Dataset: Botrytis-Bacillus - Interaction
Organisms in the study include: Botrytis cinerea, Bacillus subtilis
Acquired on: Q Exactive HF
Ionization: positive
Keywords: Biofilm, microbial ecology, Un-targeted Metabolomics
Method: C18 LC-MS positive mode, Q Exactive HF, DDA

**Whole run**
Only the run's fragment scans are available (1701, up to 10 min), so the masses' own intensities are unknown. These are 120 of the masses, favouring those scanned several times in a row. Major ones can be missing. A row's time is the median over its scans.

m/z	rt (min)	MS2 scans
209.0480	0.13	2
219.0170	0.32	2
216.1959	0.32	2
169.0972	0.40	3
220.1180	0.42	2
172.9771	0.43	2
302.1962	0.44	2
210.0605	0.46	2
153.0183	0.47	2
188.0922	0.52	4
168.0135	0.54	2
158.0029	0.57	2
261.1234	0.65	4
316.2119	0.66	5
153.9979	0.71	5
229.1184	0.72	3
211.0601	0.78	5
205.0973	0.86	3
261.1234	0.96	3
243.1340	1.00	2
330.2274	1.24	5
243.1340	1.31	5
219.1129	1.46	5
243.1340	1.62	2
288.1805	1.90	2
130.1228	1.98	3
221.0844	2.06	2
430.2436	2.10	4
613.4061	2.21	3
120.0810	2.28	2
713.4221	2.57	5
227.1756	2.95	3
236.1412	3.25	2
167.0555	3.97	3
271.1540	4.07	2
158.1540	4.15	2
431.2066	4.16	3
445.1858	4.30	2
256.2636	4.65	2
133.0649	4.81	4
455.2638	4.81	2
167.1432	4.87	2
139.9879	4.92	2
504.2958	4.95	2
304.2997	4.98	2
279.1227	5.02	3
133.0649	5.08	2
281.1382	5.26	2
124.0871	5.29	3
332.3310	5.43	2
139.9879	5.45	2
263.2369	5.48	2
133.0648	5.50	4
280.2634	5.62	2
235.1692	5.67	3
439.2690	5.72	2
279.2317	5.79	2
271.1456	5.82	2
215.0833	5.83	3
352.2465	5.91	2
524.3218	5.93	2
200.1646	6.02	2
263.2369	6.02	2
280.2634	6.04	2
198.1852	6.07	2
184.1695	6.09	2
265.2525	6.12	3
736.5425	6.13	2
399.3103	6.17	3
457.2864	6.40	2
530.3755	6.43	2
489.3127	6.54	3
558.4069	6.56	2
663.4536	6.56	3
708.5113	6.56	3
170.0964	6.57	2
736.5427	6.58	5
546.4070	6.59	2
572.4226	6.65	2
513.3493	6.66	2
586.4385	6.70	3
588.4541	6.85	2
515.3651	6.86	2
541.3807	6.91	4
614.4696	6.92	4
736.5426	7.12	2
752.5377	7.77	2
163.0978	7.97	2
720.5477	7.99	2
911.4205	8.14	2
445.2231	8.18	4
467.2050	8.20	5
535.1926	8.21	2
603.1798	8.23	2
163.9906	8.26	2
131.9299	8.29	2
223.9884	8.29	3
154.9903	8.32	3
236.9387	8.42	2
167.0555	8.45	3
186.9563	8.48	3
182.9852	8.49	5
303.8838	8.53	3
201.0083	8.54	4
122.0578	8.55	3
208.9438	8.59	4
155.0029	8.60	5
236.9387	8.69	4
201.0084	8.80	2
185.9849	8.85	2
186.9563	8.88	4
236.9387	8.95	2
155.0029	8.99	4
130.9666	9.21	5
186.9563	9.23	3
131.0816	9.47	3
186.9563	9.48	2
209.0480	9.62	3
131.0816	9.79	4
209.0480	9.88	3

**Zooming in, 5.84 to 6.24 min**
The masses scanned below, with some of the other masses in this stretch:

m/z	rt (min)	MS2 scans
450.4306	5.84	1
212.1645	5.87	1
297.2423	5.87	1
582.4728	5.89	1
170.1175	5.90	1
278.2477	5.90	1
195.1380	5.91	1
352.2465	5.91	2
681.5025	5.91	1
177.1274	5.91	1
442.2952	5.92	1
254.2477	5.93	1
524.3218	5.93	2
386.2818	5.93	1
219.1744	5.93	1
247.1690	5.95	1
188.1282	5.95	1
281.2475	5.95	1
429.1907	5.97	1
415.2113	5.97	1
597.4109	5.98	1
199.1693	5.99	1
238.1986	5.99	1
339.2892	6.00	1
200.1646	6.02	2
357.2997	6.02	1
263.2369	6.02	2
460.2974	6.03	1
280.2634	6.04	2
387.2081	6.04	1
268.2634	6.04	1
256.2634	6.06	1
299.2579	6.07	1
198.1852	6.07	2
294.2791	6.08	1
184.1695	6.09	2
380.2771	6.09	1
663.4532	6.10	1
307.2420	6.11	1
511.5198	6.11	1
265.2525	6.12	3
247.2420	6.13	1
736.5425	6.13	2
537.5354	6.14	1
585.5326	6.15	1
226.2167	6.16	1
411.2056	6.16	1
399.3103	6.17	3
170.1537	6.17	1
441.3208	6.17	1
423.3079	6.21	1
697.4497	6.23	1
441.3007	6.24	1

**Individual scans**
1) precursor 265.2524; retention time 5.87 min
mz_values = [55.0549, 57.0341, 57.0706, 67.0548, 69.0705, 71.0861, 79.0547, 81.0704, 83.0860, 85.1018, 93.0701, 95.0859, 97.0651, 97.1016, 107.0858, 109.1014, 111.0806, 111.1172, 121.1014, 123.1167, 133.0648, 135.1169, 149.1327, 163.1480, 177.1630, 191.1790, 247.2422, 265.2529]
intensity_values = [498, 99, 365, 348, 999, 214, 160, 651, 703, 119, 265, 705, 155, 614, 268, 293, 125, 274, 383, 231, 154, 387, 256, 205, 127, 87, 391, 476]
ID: [M+H-H2O]+ of FA 18:1, C18H34O2; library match, given at the level the spectrum supports. Class: fatty acid.
Peak formulas, by exact mass:
  55.0549 C4H7+
  57.0341 C3H5O+
  57.0706 C4H9+
  67.0548 C5H7+
  69.0705 C5H9+
  71.0861 C5H11+
  79.0547 C6H7+
  81.0704 C6H9+
  83.0860 C6H11+
  85.1018 C6H13+
  93.0701 C7H9+
  95.0859 C7H11+
  97.0651 C6H9O+
  97.1016 C7H13+
  107.0858 C8H11+
  109.1014 C8H13+
  111.0806 C7H11O+
  111.1172 C8H15+
  121.1014 C9H13+
  123.1167 C9H15+
  135.1169 C10H15+
  149.1327 C11H17+
  163.1480 C12H19+
  247.2422 C18H31+
  265.2529 C18H33O+ precursor

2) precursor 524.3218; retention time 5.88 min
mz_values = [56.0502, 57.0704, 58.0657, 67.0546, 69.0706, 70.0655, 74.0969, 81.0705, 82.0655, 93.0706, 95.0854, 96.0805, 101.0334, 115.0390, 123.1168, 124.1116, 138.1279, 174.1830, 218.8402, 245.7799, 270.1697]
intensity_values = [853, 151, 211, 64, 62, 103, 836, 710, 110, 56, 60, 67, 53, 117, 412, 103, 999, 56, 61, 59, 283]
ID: Ion formula probably C28H46NO8+. This scan alone may not settle the call. (p = 0.80).
Peak formulas, by exact mass:
  56.0502 C3H6N+
  57.0704 C4H9+
  58.0657 C3H8N+
  67.0546 C5H7+
  69.0706 C5H9+
  70.0655 C4H8N+
  74.0969 C4H12N+
  81.0705 C6H9+
  82.0655 C5H8N+
  93.0706 C7H9+
  95.0854 C7H11+
  96.0805 C6H10N+
  115.0390 C5H7O3+
  123.1168 C9H15+
  124.1116 C8H14N+
  138.1279 C9H16N+

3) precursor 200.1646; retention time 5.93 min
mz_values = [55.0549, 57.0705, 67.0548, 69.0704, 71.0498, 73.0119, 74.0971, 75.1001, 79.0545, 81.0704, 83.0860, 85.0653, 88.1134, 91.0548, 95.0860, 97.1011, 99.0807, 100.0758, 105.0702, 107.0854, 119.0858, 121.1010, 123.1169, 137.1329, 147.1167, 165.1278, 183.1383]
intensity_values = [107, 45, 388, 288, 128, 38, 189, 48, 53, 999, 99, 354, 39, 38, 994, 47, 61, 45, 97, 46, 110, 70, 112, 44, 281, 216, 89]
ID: Ion formula C11H22NO2+; adduct and structure open. (p = 0.99).
Peak formulas, by exact mass:
  55.0549 C4H7+
  57.0705 C4H9+
  67.0548 C5H7+
  69.0704 C5H9+
  71.0498 C4H7O+
  74.0971 C4H12N+
  79.0545 C6H7+
  81.0704 C6H9+
  83.0860 C6H11+
  85.0653 C5H9O+
  95.0860 C7H11+
  97.1011 C7H13+
  99.0807 C6H11O+
  100.0758 C5H10NO+
  105.0702 C8H9+
  107.0854 C8H11+
  119.0858 C9H11+
  121.1010 C9H13+
  123.1169 C9H15+
  137.1329 C10H17+
  147.1167 C11H15+
  165.1278 C11H17O+
  183.1383 C11H19O2+

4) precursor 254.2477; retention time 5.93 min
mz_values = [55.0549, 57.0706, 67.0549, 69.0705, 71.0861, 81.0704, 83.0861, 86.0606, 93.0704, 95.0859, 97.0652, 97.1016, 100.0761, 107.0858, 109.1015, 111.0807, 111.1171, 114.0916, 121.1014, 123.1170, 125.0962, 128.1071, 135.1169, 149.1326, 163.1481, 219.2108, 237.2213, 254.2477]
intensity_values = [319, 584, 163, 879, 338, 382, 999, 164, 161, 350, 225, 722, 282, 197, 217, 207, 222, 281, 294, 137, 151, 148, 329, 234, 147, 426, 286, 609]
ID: Likely formula C16H31NO ([M+H]+, ion C16H32NO+). (p = 0.75). Class: Fatty Acyls.
Peak formulas, by exact mass:
  55.0549 C4H7+
  57.0706 C4H9+
  67.0549 C5H7+
  69.0705 C5H9+
  71.0861 C5H11+
  81.0704 C6H9+
  83.0861 C6H11+
  86.0606 C4H8NO+
  93.0704 C7H9+
  95.0859 C7H11+
  97.0652 C6H9O+
  97.1016 C7H13+
  100.0761 C5H10NO+
  107.0858 C8H11+
  109.1015 C8H13+
  111.0807 C7H11O+
  111.1171 C8H15+
  114.0916 C6H12NO+
  121.1014 C9H13+
  123.1170 C9H15+
  125.0962 C8H13O+
  128.1071 C7H14NO+
  135.1169 C10H15+
  219.2108 C16H27+
  237.2213 C16H29O+
  254.2477 C16H32NO+ precursor

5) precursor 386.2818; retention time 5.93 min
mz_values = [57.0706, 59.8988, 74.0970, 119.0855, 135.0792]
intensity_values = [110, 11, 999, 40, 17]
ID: Small ions: 74.0970 C4H12N+. Tentative formulas, best first: C21H41NO3P+ 0.16. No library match.

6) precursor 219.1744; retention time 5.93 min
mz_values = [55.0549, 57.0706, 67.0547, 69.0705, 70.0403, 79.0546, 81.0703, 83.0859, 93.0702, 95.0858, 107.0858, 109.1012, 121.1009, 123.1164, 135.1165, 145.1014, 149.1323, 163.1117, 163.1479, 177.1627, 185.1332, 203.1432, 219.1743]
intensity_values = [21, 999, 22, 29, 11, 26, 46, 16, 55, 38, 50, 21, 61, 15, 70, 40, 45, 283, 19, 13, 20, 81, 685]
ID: Likely formula C15H22O ([M+H]+, ion C15H23O+). (p = 0.90).
Peak formulas, by exact mass:
  57.0706 C4H9+
  81.0703 C6H9+
  93.0702 C7H9+
  107.0858 C8H11+
  121.1009 C9H13+
  135.1165 C10H15+
  145.1014 C11H13+
  149.1323 C11H17+
  163.1117 C11H15O+
  203.1432 C14H19O+
  219.1743 C15H23O+ precursor
Candidates, with the chance of each:
  3,5-Di-tert-butylbenzaldehyde, CC(C)(C)c1cc(C=O)cc(C(C)(C)C)c1 as [M+H]+: 35%
  3,5-Di-tert-butyl-4-hydroxybenzyl alcohol, CC(C)(C)c1cc(CO)cc(C(C)(C)C)c1O as [M+H-H2O]+: 8%
  not listed: 57%

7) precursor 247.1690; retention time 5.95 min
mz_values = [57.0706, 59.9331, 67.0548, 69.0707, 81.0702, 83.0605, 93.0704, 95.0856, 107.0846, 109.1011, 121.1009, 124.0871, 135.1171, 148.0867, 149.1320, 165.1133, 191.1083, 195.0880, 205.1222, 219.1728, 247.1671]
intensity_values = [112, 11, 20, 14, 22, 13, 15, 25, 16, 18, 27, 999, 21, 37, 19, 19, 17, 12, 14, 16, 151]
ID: Ion formula probably C16H23O2+. The call may need more than this one scan.

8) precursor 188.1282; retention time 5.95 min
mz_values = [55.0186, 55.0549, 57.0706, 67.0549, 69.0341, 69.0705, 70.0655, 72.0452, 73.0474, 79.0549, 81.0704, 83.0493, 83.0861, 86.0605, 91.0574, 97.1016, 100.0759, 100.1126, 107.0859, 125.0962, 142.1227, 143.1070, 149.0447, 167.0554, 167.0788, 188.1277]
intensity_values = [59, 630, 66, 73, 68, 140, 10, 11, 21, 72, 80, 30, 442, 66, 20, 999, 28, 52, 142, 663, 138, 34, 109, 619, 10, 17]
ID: Likely formula C9H17NO3 ([M+H]+, ion C9H18NO3+). (p = 0.91).
Peak formulas, by exact mass:
  55.0186 C3H3O+
  55.0549 C4H7+
  57.0706 C4H9+
  67.0549 C5H7+
  69.0341 C4H5O+
  69.0705 C5H9+
  79.0549 C6H7+
  81.0704 C6H9+
  83.0861 C6H11+
  86.0605 C4H8NO+
  97.1016 C7H13+
  100.1126 C6H14N+
  107.0859 C8H11+
  125.0962 C8H13O+
  142.1227 C8H16NO+
  188.1277 C9H18NO3+ precursor

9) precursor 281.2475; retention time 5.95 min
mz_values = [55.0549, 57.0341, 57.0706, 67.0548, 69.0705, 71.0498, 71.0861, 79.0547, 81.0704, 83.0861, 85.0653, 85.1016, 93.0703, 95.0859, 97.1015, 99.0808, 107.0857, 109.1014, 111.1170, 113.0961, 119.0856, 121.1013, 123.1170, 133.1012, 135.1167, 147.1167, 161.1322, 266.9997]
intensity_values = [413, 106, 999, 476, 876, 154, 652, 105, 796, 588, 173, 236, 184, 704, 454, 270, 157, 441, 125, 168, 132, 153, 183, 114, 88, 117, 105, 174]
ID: Ion formula C18H33O2+; adduct and structure open. (p = 1.00). Class: Fatty Acyls.
Peak formulas, by exact mass:
  55.0549 C4H7+
  57.0341 C3H5O+
  57.0706 C4H9+
  67.0548 C5H7+
  69.0705 C5H9+
  71.0498 C4H7O+
  71.0861 C5H11+
  79.0547 C6H7+
  81.0704 C6H9+
  83.0861 C6H11+
  85.0653 C5H9O+
  85.1016 C6H13+
  93.0703 C7H9+
  95.0859 C7H11+
  97.1015 C7H13+
  99.0808 C6H11O+
  107.0857 C8H11+
  109.1014 C8H13+
  111.1170 C8H15+
  113.0961 C7H13O+
  119.0856 C9H11+
  121.1013 C9H13+
  123.1170 C9H15+
  133.1012 C10H13+
  135.1167 C10H15+
  147.1167 C11H15+

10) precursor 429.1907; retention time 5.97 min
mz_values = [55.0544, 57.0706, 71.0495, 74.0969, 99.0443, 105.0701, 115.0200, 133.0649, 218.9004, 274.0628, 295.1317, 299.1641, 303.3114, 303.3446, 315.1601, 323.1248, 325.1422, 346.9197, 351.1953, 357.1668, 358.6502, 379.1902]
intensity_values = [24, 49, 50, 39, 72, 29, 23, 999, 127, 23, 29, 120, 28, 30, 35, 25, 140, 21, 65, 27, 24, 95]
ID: Ion formula C24H29O7+; adduct and structure open. This scan alone may not settle the call. (p = 0.91).
Peak formulas, by exact mass:
  57.0706 C4H9+
  71.0495 C4H7O+
  99.0443 C5H7O2+
  133.0649 C9H9O+
  299.1641 C19H23O3+

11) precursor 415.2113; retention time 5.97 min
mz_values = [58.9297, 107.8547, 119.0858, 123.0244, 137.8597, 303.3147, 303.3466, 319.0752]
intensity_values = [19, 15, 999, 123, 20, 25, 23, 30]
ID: Ion formula probably C24H31O6+. (p = 0.71).
Peak formulas, by exact mass:
  119.0858 C9H11+

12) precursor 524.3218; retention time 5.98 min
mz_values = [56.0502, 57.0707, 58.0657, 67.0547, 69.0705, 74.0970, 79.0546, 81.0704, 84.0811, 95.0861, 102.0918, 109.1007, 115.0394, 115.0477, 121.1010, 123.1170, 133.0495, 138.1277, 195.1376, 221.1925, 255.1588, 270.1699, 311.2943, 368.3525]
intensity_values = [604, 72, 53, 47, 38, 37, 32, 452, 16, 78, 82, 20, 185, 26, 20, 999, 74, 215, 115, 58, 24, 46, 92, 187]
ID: Ion formula probably C28H46NO8+. (p = 0.81).
Peak formulas, by exact mass:
  56.0502 C3H6N+
  57.0707 C4H9+
  58.0657 C3H8N+
  67.0547 C5H7+
  81.0704 C6H9+
  95.0861 C7H11+
  102.0918 C5H12NO+
  115.0394 C5H7O3+
  123.1170 C9H15+
  133.0495 C5H9O4+
  138.1277 C9H16N+
  195.1376 C12H19O2+
  270.1699 C14H24NO4+

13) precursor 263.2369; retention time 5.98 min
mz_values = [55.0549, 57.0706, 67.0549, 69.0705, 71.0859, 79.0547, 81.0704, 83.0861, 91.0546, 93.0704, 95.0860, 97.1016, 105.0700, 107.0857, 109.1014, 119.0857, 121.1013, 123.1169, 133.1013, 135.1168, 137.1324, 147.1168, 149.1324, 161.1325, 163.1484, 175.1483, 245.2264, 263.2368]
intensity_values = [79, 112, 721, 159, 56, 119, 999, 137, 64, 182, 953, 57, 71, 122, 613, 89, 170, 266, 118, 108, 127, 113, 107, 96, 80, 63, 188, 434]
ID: Ion formula C18H31O+; adduct and structure open. (p = 1.00). Class: Fatty Acyls.
Peak formulas, by exact mass:
  55.0549 C4H7+
  57.0706 C4H9+
  67.0549 C5H7+
  69.0705 C5H9+
  71.0859 C5H11+
  79.0547 C6H7+
  81.0704 C6H9+
  83.0861 C6H11+
  91.0546 C7H7+
  93.0704 C7H9+
  95.0860 C7H11+
  97.1016 C7H13+
  105.0700 C8H9+
  107.0857 C8H11+
  109.1014 C8H13+
  119.0857 C9H11+
  121.1013 C9H13+
  123.1169 C9H15+
  133.1013 C10H13+
  135.1168 C10H15+
  137.1324 C10H17+
  147.1168 C11H15+
  149.1324 C11H17+
  161.1325 C12H17+
  163.1484 C12H19+
  175.1483 C13H19+
  245.2264 C18H29+
  263.2368 C18H31O+ precursor

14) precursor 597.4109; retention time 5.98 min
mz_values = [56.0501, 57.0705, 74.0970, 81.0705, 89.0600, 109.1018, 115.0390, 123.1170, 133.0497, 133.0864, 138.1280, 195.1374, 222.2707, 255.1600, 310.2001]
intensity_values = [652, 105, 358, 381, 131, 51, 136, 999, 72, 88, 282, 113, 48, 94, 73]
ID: Ion formula probably C32H57N2O8+. This ion alone may not settle the call. (p = 0.54).
Peak formulas, by exact mass:
  56.0501 C3H6N+
  57.0705 C4H9+
  74.0970 C4H12N+
  81.0705 C6H9+
  109.1018 C8H13+
  115.0390 C5H7O3+
  123.1170 C9H15+
  133.0497 C5H9O4+
  138.1280 C9H16N+
  255.1600 C14H23O4+

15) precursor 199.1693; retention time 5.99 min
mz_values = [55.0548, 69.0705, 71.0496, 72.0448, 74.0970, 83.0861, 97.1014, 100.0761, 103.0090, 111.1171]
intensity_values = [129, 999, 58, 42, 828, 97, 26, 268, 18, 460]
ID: Likely formula C12H22O2 ([M+H]+, ion C12H23O2+). (p = 0.96).
Peak formulas, by exact mass:
  55.0548 C4H7+
  69.0705 C5H9+
  71.0496 C4H7O+
  83.0861 C6H11+
  111.1171 C8H15+

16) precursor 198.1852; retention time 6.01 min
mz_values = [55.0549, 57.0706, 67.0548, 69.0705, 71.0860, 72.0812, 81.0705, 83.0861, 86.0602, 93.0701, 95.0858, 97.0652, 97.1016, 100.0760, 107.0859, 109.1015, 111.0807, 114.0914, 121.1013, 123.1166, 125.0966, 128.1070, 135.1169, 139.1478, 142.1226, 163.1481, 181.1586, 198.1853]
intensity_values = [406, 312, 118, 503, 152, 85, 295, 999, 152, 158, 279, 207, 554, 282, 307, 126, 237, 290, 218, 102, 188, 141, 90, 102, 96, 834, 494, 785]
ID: Ion formula C12H24NO+; adduct and structure open. (p = 1.00). Class: Fatty Acyls.
Peak formulas, by exact mass:
  55.0549 C4H7+
  57.0706 C4H9+
  67.0548 C5H7+
  69.0705 C5H9+
  71.0860 C5H11+
  72.0812 C4H10N+
  81.0705 C6H9+
  83.0861 C6H11+
  86.0602 C4H8NO+
  93.0701 C7H9+
  95.0858 C7H11+
  97.0652 C6H9O+
  97.1016 C7H13+
  100.0760 C5H10NO+
  107.0859 C8H11+
  109.1015 C8H13+
  111.0807 C7H11O+
  114.0914 C6H12NO+
  121.1013 C9H13+
  123.1166 C9H15+
  125.0966 C8H13O+
  128.1070 C7H14NO+
  135.1169 C10H15+
  139.1478 C10H19+
  142.1226 C8H16NO+
  163.1481 C12H19+
  181.1586 C12H21O+
  198.1853 C12H24NO+ precursor
Candidates for C12H25NO2 [M+H-H2O]+, with the chance of each:
  3-hydroxydodecanamide, CCCCCCCCCC(O)CC(N)=O: 7%
  CCCCCCC(O)CCCCC(N)=O (in silico): 3%
  not listed: 90%

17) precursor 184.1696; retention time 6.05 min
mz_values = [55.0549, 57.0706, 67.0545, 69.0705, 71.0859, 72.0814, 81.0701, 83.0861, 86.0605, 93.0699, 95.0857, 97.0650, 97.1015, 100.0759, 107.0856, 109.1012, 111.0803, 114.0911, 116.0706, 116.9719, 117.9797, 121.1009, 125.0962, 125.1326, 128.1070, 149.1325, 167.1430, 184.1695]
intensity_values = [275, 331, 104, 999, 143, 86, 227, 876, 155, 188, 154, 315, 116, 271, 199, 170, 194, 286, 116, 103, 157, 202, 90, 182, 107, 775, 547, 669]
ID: Ion formula C11H22NO+; adduct and structure open. (p = 0.99).
Peak formulas, by exact mass:
  55.0549 C4H7+
  57.0706 C4H9+
  67.0545 C5H7+
  69.0705 C5H9+
  71.0859 C5H11+
  72.0814 C4H10N+
  81.0701 C6H9+
  83.0861 C6H11+
  86.0605 C4H8NO+
  93.0699 C7H9+
  95.0857 C7H11+
  97.0650 C6H9O+
  97.1015 C7H13+
  100.0759 C5H10NO+
  107.0856 C8H11+
  109.1012 C8H13+
  111.0803 C7H11O+
  114.0911 C6H12NO+
  121.1009 C9H13+
  125.0962 C8H13O+
  125.1326 C9H17+
  128.1070 C7H14NO+
  149.1325 C11H17+
  167.1430 C11H19O+
  184.1695 C11H22NO+ precursor
Candidates for C11H23NO2 [M+H-H2O]+, with the chance of each:
  3-hydroxyundecanamide, CCCCCCCCC(O)CC(N)=O: 23%
  not listed: 77%

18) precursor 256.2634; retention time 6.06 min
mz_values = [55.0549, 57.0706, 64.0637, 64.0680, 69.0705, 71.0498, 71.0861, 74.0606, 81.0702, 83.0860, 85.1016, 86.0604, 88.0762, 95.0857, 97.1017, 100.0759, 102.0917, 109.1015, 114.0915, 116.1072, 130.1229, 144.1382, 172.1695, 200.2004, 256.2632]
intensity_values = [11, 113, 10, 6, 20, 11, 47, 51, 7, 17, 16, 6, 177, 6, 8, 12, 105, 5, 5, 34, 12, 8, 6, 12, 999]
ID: [M+H]+ of C16H33NO; probably Palmitamide, CCCCCCCCCCCCCCCC(N)=O or a near isomer. (p = 0.88). Class: Fatty Acyls.
Peak formulas, by exact mass:
  55.0549 C4H7+
  57.0706 C4H9+
  69.0705 C5H9+
  71.0498 C4H7O+
  71.0861 C5H11+
  74.0606 C3H8NO+
  81.0702 C6H9+
  83.0860 C6H11+
  85.1016 C6H13+
  88.0762 C4H10NO+
  97.1017 C7H13+
  100.0759 C5H10NO+
  102.0917 C5H12NO+
  116.1072 C6H14NO+
  130.1229 C7H16NO+
  144.1382 C8H18NO+
  256.2632 C16H34NO+ precursor

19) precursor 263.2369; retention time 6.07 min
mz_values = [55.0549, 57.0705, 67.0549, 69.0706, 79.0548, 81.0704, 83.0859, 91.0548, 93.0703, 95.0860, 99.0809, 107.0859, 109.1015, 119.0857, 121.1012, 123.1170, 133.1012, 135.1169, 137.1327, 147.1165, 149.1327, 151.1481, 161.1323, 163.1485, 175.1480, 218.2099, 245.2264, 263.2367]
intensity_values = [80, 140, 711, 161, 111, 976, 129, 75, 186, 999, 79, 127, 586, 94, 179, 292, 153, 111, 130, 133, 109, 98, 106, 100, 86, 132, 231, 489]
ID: Ion formula C18H31O+; adduct and structure open. (p = 1.00). Class: Fatty Acyls.
Peak formulas, by exact mass:
  55.0549 C4H7+
  57.0705 C4H9+
  67.0549 C5H7+
  69.0706 C5H9+
  79.0548 C6H7+
  81.0704 C6H9+
  83.0859 C6H11+
  91.0548 C7H7+
  93.0703 C7H9+
  95.0860 C7H11+
  99.0809 C6H11O+
  107.0859 C8H11+
  109.1015 C8H13+
  119.0857 C9H11+
  121.1012 C9H13+
  123.1170 C9H15+
  133.1012 C10H13+
  135.1169 C10H15+
  137.1327 C10H17+
  147.1165 C11H15+
  149.1327 C11H17+
  151.1481 C11H19+
  161.1323 C12H17+
  163.1485 C12H19+
  175.1480 C13H19+
  245.2264 C18H29+
  263.2367 C18H31O+ precursor

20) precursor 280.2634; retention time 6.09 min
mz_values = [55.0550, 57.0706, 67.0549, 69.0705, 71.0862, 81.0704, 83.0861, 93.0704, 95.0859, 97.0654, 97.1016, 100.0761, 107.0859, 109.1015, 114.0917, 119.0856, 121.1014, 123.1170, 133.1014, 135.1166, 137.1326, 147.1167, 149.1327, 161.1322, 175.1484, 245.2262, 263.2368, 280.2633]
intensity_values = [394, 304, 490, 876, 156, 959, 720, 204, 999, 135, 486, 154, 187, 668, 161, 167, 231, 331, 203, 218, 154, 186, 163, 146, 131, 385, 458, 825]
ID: Ion formula C18H34NO+; adduct and structure open. (p = 1.00). Class: Fatty Acyls. May be an in-source fragment.
Peak formulas, by exact mass:
  55.0550 C4H7+
  57.0706 C4H9+
  67.0549 C5H7+
  69.0705 C5H9+
  71.0862 C5H11+
  81.0704 C6H9+
  83.0861 C6H11+
  93.0704 C7H9+
  95.0859 C7H11+
  97.0654 C6H9O+
  97.1016 C7H13+
  100.0761 C5H10NO+
  107.0859 C8H11+
  109.1015 C8H13+
  114.0917 C6H12NO+
  119.0856 C9H11+
  121.1014 C9H13+
  123.1170 C9H15+
  133.1014 C10H13+
  135.1166 C10H15+
  137.1326 C10H17+
  147.1167 C11H15+
  149.1327 C11H17+
  245.2262 C18H29+
  280.2633 C18H34NO+ precursor

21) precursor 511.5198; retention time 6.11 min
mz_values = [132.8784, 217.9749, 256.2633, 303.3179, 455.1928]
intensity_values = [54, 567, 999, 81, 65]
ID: Comes out with scan 18, and the two masses fit one molecule, C16H33NO, as [M+H]+ there and [2M+H]+ here. That would make the ion C32H67N2O2+.
Peak formulas, by exact mass:
  256.2633 C16H34NO+

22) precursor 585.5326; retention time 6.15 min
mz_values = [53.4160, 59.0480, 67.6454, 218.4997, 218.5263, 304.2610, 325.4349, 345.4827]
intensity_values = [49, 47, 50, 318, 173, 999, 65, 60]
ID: Ion formula C36H70N2NaO2+; adduct and structure open. This ion alone may not settle the call. (p = 0.98).
Peak formulas, by exact mass:
  304.2610 C18H35NNaO+

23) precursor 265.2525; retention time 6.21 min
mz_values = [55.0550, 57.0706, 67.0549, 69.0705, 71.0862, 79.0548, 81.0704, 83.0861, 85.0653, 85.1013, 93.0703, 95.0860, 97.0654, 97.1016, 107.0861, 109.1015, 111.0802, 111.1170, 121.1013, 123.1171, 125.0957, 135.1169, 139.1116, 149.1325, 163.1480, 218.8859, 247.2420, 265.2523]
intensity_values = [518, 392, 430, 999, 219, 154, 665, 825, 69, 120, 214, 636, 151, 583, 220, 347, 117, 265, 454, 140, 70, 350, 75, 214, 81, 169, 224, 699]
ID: Ion formula C18H33O+; adduct and structure open. (p = 1.00). Class: Fatty Acyls.
Peak formulas, by exact mass:
  55.0550 C4H7+
  57.0706 C4H9+
  67.0549 C5H7+
  69.0705 C5H9+
  71.0862 C5H11+
  79.0548 C6H7+
  81.0704 C6H9+
  83.0861 C6H11+
  85.0653 C5H9O+
  85.1013 C6H13+
  93.0703 C7H9+
  95.0860 C7H11+
  97.0654 C6H9O+
  97.1016 C7H13+
  107.0861 C8H11+
  109.1015 C8H13+
  111.0802 C7H11O+
  111.1170 C8H15+
  121.1013 C9H13+
  123.1171 C9H15+
  125.0957 C8H13O+
  135.1169 C10H15+
  139.1116 C9H15O+
  149.1325 C11H17+
  163.1480 C12H19+
  247.2420 C18H31+
  265.2523 C18H33O+ precursor

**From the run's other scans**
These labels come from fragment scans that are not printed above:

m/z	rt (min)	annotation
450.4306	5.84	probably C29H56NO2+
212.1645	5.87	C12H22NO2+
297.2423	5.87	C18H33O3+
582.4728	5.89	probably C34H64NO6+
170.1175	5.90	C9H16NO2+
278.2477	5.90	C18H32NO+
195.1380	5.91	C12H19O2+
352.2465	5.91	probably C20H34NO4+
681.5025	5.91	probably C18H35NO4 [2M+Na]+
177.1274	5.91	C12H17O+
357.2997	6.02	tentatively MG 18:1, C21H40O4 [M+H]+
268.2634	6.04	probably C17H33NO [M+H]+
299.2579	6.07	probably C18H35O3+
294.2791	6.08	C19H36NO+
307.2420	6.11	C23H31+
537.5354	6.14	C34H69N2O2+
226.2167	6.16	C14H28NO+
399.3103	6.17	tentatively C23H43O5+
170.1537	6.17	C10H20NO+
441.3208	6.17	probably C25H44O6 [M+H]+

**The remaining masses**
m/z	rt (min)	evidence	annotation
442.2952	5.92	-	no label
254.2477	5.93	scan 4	probably C16H31NO [M+H]+
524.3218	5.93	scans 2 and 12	tentatively C28H46NO8+
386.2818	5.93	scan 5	no label
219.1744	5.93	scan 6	probably C15H22O [M+H]+
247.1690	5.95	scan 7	tentatively C16H23O2+
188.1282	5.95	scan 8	probably C9H17NO3 [M+H]+
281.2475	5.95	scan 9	C18H33O2+
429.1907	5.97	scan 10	probably C24H29O7+
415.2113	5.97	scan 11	tentatively C24H31O6+
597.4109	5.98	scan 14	tentatively C32H57N2O8+
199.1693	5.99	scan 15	probably C12H22O2 [M+H]+
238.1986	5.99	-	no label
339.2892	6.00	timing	probably [M+H-H2O]+ of the molecule that gives 357.2997 (tentatively MG 18:1)
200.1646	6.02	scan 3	C11H22NO2+
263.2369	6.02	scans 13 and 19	C18H31O+
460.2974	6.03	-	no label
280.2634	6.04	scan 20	C18H34NO+
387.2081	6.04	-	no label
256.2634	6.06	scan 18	likely Palmitamide or an isomer, C16H33NO [M+H]+, usually a lab contaminant
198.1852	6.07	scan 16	C12H24NO+
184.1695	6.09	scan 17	C11H22NO+
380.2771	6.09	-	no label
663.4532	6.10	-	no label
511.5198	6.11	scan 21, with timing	probably [2M+H]+ of the molecule that gives 256.2634 (likely Palmitamide or an isomer), usually a lab contaminant
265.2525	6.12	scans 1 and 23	putatively FA 18:1, C18H34O2 [M+H-H2O]+
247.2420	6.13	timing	probably [M+H-2H2O]+ of the molecule that gives 265.2525 (putatively FA 18:1)
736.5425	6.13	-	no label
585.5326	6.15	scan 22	probably C36H70N2NaO2+
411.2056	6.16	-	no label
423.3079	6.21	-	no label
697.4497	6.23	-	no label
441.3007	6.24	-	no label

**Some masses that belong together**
- At 6.02 min, 2 masses probably come from one molecule, tentatively MG 18:1 (C21H40O4): 357.2997 [M+H]+ and 339.2892 [M+H-H2O]+.
- At 6.06 min, 2 masses probably come from one molecule, likely Palmitamide or an isomer (C16H33NO), usually a lab contaminant: 256.2634 [M+H]+ and 511.5198 [2M+H]+.
- At 6.12 min, 2 masses probably come from one molecule, putatively FA 18:1 (C18H34O2): 265.2525 [M+H-H2O]+ and 247.2420 [M+H-2H2O]+.